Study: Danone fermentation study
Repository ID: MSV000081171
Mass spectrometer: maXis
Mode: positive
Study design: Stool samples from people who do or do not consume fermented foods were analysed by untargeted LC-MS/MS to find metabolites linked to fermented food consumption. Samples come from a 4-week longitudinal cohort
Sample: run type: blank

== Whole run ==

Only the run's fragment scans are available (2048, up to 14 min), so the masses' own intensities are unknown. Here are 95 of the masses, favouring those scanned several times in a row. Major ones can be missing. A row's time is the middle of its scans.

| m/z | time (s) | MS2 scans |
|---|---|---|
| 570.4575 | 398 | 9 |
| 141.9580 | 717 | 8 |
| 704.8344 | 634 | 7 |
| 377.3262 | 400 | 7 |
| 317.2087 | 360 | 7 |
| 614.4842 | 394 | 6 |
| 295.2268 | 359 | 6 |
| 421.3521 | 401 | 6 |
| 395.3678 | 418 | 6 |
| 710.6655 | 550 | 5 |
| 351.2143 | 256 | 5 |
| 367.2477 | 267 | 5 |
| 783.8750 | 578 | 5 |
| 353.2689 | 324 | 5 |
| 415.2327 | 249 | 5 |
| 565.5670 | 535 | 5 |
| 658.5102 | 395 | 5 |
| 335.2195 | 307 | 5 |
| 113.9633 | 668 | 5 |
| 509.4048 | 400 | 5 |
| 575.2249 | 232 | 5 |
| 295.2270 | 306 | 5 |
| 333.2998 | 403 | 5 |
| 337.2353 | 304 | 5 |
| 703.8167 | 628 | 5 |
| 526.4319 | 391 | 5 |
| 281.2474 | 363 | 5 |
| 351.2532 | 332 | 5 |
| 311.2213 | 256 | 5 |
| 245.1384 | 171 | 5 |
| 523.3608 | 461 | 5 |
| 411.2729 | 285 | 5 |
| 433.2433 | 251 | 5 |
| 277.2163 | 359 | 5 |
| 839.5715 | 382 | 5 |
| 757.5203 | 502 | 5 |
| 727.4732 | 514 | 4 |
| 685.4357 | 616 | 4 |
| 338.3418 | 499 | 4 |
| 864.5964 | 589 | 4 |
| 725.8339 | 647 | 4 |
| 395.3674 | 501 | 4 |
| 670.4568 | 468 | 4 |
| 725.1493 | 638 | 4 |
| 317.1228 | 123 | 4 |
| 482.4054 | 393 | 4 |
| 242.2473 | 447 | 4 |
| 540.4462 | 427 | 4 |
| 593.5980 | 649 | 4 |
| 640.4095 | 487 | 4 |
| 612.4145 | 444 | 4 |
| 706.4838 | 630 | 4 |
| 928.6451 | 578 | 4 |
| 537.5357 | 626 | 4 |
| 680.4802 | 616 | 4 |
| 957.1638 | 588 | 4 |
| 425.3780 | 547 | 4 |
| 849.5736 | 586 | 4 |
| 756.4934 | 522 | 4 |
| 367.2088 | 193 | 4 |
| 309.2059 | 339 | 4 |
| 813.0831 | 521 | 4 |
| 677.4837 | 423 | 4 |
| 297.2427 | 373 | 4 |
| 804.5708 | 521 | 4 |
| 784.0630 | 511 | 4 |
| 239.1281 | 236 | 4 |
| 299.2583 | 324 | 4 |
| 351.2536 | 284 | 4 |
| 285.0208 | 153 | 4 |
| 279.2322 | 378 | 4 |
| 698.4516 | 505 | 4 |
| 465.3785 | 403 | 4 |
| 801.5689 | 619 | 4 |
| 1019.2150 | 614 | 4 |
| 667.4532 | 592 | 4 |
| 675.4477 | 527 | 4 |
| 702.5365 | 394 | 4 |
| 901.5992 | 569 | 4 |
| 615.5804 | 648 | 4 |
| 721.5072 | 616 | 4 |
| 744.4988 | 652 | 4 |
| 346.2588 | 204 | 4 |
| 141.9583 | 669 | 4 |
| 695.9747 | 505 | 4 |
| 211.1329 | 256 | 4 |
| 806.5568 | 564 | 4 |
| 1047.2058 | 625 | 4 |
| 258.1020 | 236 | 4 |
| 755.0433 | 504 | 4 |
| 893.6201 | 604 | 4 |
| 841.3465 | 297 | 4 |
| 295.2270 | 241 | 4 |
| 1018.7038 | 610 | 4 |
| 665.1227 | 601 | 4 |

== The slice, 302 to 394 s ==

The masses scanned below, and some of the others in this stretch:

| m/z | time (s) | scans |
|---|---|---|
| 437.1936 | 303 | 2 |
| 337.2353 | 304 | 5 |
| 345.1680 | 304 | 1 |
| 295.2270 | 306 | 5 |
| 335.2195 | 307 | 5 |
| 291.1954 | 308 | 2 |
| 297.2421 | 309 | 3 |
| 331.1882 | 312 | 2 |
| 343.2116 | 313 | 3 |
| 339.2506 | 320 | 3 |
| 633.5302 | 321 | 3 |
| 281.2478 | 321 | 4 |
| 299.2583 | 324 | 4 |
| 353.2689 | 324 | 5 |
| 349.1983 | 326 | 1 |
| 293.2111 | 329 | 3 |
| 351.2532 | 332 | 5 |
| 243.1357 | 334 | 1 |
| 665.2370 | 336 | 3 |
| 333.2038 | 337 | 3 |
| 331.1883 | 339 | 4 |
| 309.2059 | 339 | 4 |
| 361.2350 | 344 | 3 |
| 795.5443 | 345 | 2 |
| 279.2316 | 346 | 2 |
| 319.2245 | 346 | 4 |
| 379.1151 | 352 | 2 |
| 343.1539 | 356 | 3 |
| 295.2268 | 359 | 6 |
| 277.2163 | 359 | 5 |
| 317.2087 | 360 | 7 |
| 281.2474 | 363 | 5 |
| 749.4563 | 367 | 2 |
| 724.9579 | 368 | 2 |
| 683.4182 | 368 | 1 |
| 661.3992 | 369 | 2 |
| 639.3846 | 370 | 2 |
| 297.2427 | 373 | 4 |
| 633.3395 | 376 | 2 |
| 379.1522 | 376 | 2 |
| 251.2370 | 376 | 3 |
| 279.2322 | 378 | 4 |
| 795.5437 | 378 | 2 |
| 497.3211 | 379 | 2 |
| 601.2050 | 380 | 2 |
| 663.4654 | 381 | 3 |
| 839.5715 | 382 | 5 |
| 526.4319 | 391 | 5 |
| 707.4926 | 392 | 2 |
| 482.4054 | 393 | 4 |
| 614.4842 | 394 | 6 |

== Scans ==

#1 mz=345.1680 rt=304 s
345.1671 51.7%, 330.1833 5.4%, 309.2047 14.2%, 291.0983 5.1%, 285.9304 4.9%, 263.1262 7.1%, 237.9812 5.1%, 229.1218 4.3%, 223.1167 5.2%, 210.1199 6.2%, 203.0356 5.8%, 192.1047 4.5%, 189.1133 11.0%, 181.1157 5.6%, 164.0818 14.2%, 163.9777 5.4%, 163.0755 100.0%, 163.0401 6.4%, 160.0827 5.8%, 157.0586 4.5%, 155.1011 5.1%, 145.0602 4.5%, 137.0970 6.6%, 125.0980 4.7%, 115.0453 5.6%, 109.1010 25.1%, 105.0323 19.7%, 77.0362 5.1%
Best ion formula, uncertain: C20H25O5+. (p = 0.52).
Peak formulas, by exact mass: 105.0323 C7H5O+ | 109.1010 C8H13+ | 163.0755 C10H11O2+ | 229.1218 C15H17O2+ | 263.1262 C15H19O4+ loss of C5H6O | 345.1671 precursor

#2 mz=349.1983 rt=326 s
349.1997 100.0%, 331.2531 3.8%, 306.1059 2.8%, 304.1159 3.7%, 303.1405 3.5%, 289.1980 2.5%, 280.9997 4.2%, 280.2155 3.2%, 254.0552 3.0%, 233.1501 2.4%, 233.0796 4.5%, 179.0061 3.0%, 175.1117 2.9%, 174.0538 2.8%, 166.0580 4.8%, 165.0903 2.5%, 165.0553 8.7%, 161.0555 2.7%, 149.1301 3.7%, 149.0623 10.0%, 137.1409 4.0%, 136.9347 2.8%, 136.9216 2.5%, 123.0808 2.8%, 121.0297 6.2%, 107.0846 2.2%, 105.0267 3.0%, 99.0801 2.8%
Low-mass fragments fit 123.0808 C8H11O+, 107.0846 C8H11+.

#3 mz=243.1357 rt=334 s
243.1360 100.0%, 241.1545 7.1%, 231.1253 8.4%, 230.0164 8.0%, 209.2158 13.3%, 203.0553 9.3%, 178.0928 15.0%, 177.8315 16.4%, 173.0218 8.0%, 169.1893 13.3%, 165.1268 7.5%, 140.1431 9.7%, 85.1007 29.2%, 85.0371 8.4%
Low-mass fragments fit 140.1431 C9H18N+, 85.1007 C6H13+.

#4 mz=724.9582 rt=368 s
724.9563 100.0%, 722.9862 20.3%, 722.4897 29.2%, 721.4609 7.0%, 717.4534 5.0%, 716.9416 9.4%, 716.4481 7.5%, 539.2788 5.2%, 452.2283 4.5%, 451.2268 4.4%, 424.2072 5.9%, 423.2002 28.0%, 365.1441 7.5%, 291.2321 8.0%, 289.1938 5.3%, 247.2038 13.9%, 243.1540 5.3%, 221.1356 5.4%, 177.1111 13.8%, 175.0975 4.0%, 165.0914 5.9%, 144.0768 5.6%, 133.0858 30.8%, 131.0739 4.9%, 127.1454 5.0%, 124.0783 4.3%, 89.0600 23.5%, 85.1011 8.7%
Low-mass fragments fit 165.0914 C10H13O2+, 133.0858 C6H13O3+, 89.0600 C4H9O2+, 85.1011 C6H13+. Often a marker: 133.0858 (polyethylene glycol unit), 89.0600 (polyethylene glycol unit); isomers are possible.

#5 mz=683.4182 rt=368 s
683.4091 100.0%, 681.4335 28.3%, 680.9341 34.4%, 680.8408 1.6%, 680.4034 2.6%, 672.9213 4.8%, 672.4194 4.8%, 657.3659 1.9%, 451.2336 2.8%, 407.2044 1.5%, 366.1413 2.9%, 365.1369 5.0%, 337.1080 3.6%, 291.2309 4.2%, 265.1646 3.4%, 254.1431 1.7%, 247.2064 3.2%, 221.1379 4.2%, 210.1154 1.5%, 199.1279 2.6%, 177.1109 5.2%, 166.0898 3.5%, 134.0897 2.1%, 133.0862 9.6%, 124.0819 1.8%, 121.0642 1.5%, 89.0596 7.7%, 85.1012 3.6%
Low-mass fragments fit 133.0862 C6H13O3+, 89.0596 C4H9O2+, 85.1012 C6H13+. Often a marker: 133.0862 (polyethylene glycol unit), 89.0596 (polyethylene glycol unit); isomers are possible.

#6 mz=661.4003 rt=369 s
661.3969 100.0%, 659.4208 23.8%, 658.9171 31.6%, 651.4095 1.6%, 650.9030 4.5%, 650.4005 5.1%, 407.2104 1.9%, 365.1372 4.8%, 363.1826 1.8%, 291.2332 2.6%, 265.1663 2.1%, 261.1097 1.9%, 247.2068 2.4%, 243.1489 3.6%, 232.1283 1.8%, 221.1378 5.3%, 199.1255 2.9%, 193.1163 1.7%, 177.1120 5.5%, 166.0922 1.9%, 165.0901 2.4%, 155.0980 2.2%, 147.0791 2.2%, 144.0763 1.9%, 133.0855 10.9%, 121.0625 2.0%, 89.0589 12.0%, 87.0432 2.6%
Best ion formula, uncertain: C30H61O15+.

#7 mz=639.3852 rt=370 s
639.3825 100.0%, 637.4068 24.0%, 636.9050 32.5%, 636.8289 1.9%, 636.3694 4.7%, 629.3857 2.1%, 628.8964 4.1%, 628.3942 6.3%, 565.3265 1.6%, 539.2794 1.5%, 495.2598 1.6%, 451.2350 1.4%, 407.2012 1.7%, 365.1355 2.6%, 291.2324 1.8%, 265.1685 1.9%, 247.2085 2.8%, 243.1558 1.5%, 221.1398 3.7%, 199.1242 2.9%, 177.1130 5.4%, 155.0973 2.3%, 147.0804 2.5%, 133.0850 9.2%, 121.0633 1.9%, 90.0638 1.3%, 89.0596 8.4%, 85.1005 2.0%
Low-mass fragments fit 89.0596 C4H9O2+, 85.1005 C6H13+. Often a marker: 89.0596 (polyethylene glycol unit); isomers are possible.

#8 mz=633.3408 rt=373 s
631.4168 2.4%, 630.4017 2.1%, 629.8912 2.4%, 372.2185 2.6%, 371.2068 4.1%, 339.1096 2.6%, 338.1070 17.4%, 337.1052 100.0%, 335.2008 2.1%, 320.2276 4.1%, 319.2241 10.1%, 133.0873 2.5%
Best ion formula, uncertain: C36H50NaO8+. (p = 0.67).
Peak formulas, by exact mass: 319.2241 C18H32NaO3+ | 371.2068 C19H31O7+

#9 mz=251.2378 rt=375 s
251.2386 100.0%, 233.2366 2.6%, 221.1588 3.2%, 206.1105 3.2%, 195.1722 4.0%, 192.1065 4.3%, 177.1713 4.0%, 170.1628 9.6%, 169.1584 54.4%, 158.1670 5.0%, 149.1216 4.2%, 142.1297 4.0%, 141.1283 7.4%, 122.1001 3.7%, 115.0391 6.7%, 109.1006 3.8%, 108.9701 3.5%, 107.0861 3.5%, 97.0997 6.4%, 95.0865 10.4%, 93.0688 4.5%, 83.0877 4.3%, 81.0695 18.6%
Low-mass fragments fit 109.1006 C8H13+, 107.0861 C8H11+, 81.0695 C6H9+. Candidate ion formulas, none certain: C17H31O+, score 0.42.

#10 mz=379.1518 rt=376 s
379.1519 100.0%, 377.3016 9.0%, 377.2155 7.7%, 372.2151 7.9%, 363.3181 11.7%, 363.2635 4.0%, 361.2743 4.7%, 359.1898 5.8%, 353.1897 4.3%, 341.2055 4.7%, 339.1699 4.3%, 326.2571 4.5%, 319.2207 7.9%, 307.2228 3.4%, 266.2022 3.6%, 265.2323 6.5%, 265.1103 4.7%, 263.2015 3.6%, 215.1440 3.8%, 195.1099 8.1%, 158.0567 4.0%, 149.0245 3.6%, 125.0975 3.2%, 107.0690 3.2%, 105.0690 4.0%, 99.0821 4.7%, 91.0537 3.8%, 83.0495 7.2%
Low-mass fragments fit 105.0690 C8H9+, 91.0537 C7H7+, 83.0495 C5H7O+. Often a marker: 91.0537 (benzyl or tropylium); isomers are possible.

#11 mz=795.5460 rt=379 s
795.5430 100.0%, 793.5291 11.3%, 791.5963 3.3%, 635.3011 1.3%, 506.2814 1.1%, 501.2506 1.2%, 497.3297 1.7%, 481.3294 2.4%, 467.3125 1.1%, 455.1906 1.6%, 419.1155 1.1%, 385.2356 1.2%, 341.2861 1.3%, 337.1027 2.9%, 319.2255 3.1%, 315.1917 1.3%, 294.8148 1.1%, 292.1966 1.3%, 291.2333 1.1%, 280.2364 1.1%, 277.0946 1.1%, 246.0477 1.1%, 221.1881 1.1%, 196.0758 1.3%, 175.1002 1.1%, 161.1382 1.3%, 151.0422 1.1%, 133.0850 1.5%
Best ion formula, uncertain: C39H80NaO14+. Another ion of the same compound would help confirm this.

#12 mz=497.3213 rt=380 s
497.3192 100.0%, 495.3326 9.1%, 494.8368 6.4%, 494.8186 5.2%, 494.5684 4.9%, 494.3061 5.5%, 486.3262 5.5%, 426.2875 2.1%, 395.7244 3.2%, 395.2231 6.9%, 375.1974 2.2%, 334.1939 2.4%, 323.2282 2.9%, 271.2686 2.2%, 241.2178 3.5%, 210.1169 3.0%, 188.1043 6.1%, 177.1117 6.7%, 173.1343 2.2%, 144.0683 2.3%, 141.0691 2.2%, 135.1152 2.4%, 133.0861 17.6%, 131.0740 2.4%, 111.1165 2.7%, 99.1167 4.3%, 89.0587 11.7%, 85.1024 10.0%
Low-mass fragments fit 141.0691 C11H9+, 133.0861 C6H13O3+, 111.1165 C8H15+, 99.1167 C7H15+, 89.0587 C4H9O2+. Often a marker: 133.0861 (polyethylene glycol unit), 89.0587 (polyethylene glycol unit); isomers are possible.

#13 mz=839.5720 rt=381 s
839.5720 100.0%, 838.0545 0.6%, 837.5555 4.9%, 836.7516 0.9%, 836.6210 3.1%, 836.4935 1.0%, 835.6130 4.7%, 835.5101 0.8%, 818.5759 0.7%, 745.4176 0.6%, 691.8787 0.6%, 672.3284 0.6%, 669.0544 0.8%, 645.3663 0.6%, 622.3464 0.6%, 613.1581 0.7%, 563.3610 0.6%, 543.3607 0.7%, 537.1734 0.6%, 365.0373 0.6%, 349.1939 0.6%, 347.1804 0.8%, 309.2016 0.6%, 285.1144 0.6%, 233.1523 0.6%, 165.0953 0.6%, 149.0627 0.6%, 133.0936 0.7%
Best ion formula, uncertain: C41H84NaO15+. Another ion of the same compound would help confirm this.

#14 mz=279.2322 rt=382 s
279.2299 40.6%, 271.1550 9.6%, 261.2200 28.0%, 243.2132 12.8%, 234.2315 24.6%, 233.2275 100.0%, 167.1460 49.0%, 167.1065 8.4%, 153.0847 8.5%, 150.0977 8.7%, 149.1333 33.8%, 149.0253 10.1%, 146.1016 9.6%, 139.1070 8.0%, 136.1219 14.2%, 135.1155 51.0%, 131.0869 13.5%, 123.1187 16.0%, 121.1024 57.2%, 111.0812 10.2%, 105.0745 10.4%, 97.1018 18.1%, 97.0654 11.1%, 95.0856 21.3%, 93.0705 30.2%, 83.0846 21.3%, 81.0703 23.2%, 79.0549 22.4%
The ion is C18H31O2+. This scan alone may not settle the call.

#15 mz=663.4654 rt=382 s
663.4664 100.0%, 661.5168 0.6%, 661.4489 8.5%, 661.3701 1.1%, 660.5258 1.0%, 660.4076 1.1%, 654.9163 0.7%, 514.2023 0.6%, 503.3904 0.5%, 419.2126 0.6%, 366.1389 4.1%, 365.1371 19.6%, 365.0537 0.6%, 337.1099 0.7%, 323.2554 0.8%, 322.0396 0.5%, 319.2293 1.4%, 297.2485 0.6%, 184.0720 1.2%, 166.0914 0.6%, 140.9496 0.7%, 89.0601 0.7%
Best ion formula, uncertain: C33H68NaO11+. Another ion of the same compound would help confirm this.

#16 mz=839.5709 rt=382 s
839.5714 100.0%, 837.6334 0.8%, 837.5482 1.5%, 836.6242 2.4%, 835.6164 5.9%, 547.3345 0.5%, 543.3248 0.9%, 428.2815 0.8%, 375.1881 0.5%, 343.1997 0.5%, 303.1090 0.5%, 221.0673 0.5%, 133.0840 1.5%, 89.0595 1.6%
Best ion formula, uncertain: C41H84NaO15+. Another ion of the same compound would help confirm this.

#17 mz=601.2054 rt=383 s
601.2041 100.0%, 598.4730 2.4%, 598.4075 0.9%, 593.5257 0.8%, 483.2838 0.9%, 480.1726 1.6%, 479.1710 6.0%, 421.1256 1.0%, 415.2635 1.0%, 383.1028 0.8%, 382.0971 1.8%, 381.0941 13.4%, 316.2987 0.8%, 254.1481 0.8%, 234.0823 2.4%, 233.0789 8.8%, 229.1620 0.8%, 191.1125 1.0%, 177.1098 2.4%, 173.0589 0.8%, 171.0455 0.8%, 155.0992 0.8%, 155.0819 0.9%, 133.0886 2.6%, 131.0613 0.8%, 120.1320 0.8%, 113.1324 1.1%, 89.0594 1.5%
Best ion formula, uncertain: C32H34NaO10+. This scan alone may not settle the call. (p = 0.68).
Peak formulas, by exact mass: 89.0594 C4H9O2+ | 113.1324 C8H17+ | 173.0589 C11H9O2+ | 233.0789 C11H14NaO4+ | 479.1710 C27H27O8+ | 601.2041 precursor

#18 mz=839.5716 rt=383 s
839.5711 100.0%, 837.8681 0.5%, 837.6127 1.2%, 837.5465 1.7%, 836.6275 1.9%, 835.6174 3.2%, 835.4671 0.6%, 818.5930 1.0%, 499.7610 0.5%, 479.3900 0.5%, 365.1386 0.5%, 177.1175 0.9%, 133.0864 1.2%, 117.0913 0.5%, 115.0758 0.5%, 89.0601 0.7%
Best ion formula, uncertain: C41H84NaO15+. Another ion of the same compound would help confirm this.

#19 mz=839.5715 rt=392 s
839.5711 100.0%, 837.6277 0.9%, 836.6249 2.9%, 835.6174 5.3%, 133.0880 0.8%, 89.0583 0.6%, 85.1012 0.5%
Best ion formula, uncertain: C41H84NaO15+. Another ion of the same compound would help confirm this.

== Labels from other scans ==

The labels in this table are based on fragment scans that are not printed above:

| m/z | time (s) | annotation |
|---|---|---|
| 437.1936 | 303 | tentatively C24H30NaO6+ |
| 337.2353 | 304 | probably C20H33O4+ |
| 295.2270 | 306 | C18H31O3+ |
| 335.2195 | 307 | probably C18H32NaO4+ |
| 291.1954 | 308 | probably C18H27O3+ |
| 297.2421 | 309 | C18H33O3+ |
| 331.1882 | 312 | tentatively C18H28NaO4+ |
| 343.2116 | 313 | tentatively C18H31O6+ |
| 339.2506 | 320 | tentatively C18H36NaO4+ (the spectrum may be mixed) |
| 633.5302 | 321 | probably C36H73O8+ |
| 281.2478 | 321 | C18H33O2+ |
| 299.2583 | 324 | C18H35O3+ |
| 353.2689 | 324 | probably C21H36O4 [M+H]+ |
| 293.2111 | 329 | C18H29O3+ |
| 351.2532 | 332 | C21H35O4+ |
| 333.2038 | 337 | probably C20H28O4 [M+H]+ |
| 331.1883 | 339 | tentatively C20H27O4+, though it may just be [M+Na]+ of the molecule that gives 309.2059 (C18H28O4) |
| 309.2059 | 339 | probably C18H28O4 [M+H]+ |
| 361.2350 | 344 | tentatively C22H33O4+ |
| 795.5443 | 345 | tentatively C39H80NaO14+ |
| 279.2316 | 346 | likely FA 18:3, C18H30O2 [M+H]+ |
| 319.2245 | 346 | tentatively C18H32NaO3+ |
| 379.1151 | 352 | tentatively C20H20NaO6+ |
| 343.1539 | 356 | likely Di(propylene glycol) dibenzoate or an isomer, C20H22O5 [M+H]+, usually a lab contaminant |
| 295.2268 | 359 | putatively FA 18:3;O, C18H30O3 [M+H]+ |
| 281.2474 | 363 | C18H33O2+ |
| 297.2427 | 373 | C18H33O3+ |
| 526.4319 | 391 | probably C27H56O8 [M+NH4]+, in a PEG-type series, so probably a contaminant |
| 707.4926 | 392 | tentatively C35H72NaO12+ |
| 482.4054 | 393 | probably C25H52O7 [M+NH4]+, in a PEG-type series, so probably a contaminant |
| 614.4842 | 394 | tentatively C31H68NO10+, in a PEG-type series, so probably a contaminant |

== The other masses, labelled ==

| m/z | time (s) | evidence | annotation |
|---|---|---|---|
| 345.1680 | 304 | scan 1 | tentatively C20H25O5+ |
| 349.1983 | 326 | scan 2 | unassigned |
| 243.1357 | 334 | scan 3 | unassigned |
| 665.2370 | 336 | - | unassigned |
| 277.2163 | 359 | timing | probably [M+H-H2O]+ of the molecule that gives 295.2268 (putatively FA 18:3;O) |
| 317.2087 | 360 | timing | probably [M+Na]+ of the molecule that gives 295.2268 (putatively FA 18:3;O) |
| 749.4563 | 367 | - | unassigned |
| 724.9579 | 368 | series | probably an ethoxylated polymer, one of a series 44.026 Da apart in neutral mass |
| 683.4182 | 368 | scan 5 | unassigned |
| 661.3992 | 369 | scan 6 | tentatively C30H61O15+, in a PEG-type series, so probably a contaminant |
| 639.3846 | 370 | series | probably an ethoxylated polymer, one of a series 44.026 Da apart in neutral mass |
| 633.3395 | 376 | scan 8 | tentatively C36H50NaO8+ |
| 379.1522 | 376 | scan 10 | unassigned |
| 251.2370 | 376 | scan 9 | unassigned |
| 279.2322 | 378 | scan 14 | probably C18H31O2+ |
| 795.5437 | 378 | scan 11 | tentatively C39H80NaO14+ |
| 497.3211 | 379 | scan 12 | unassigned |
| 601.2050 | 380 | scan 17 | tentatively C32H34NaO10+ |
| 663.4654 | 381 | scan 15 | tentatively C33H68NaO11+ |
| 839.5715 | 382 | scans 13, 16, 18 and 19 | tentatively C41H84NaO15+ |

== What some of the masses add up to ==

- At 359 s, 3 masses probably come from one molecule, putatively FA 18:3;O (C18H30O3): 295.2268 [M+H]+, 317.2087 [M+Na]+ and 277.2163 [M+H-H2O]+.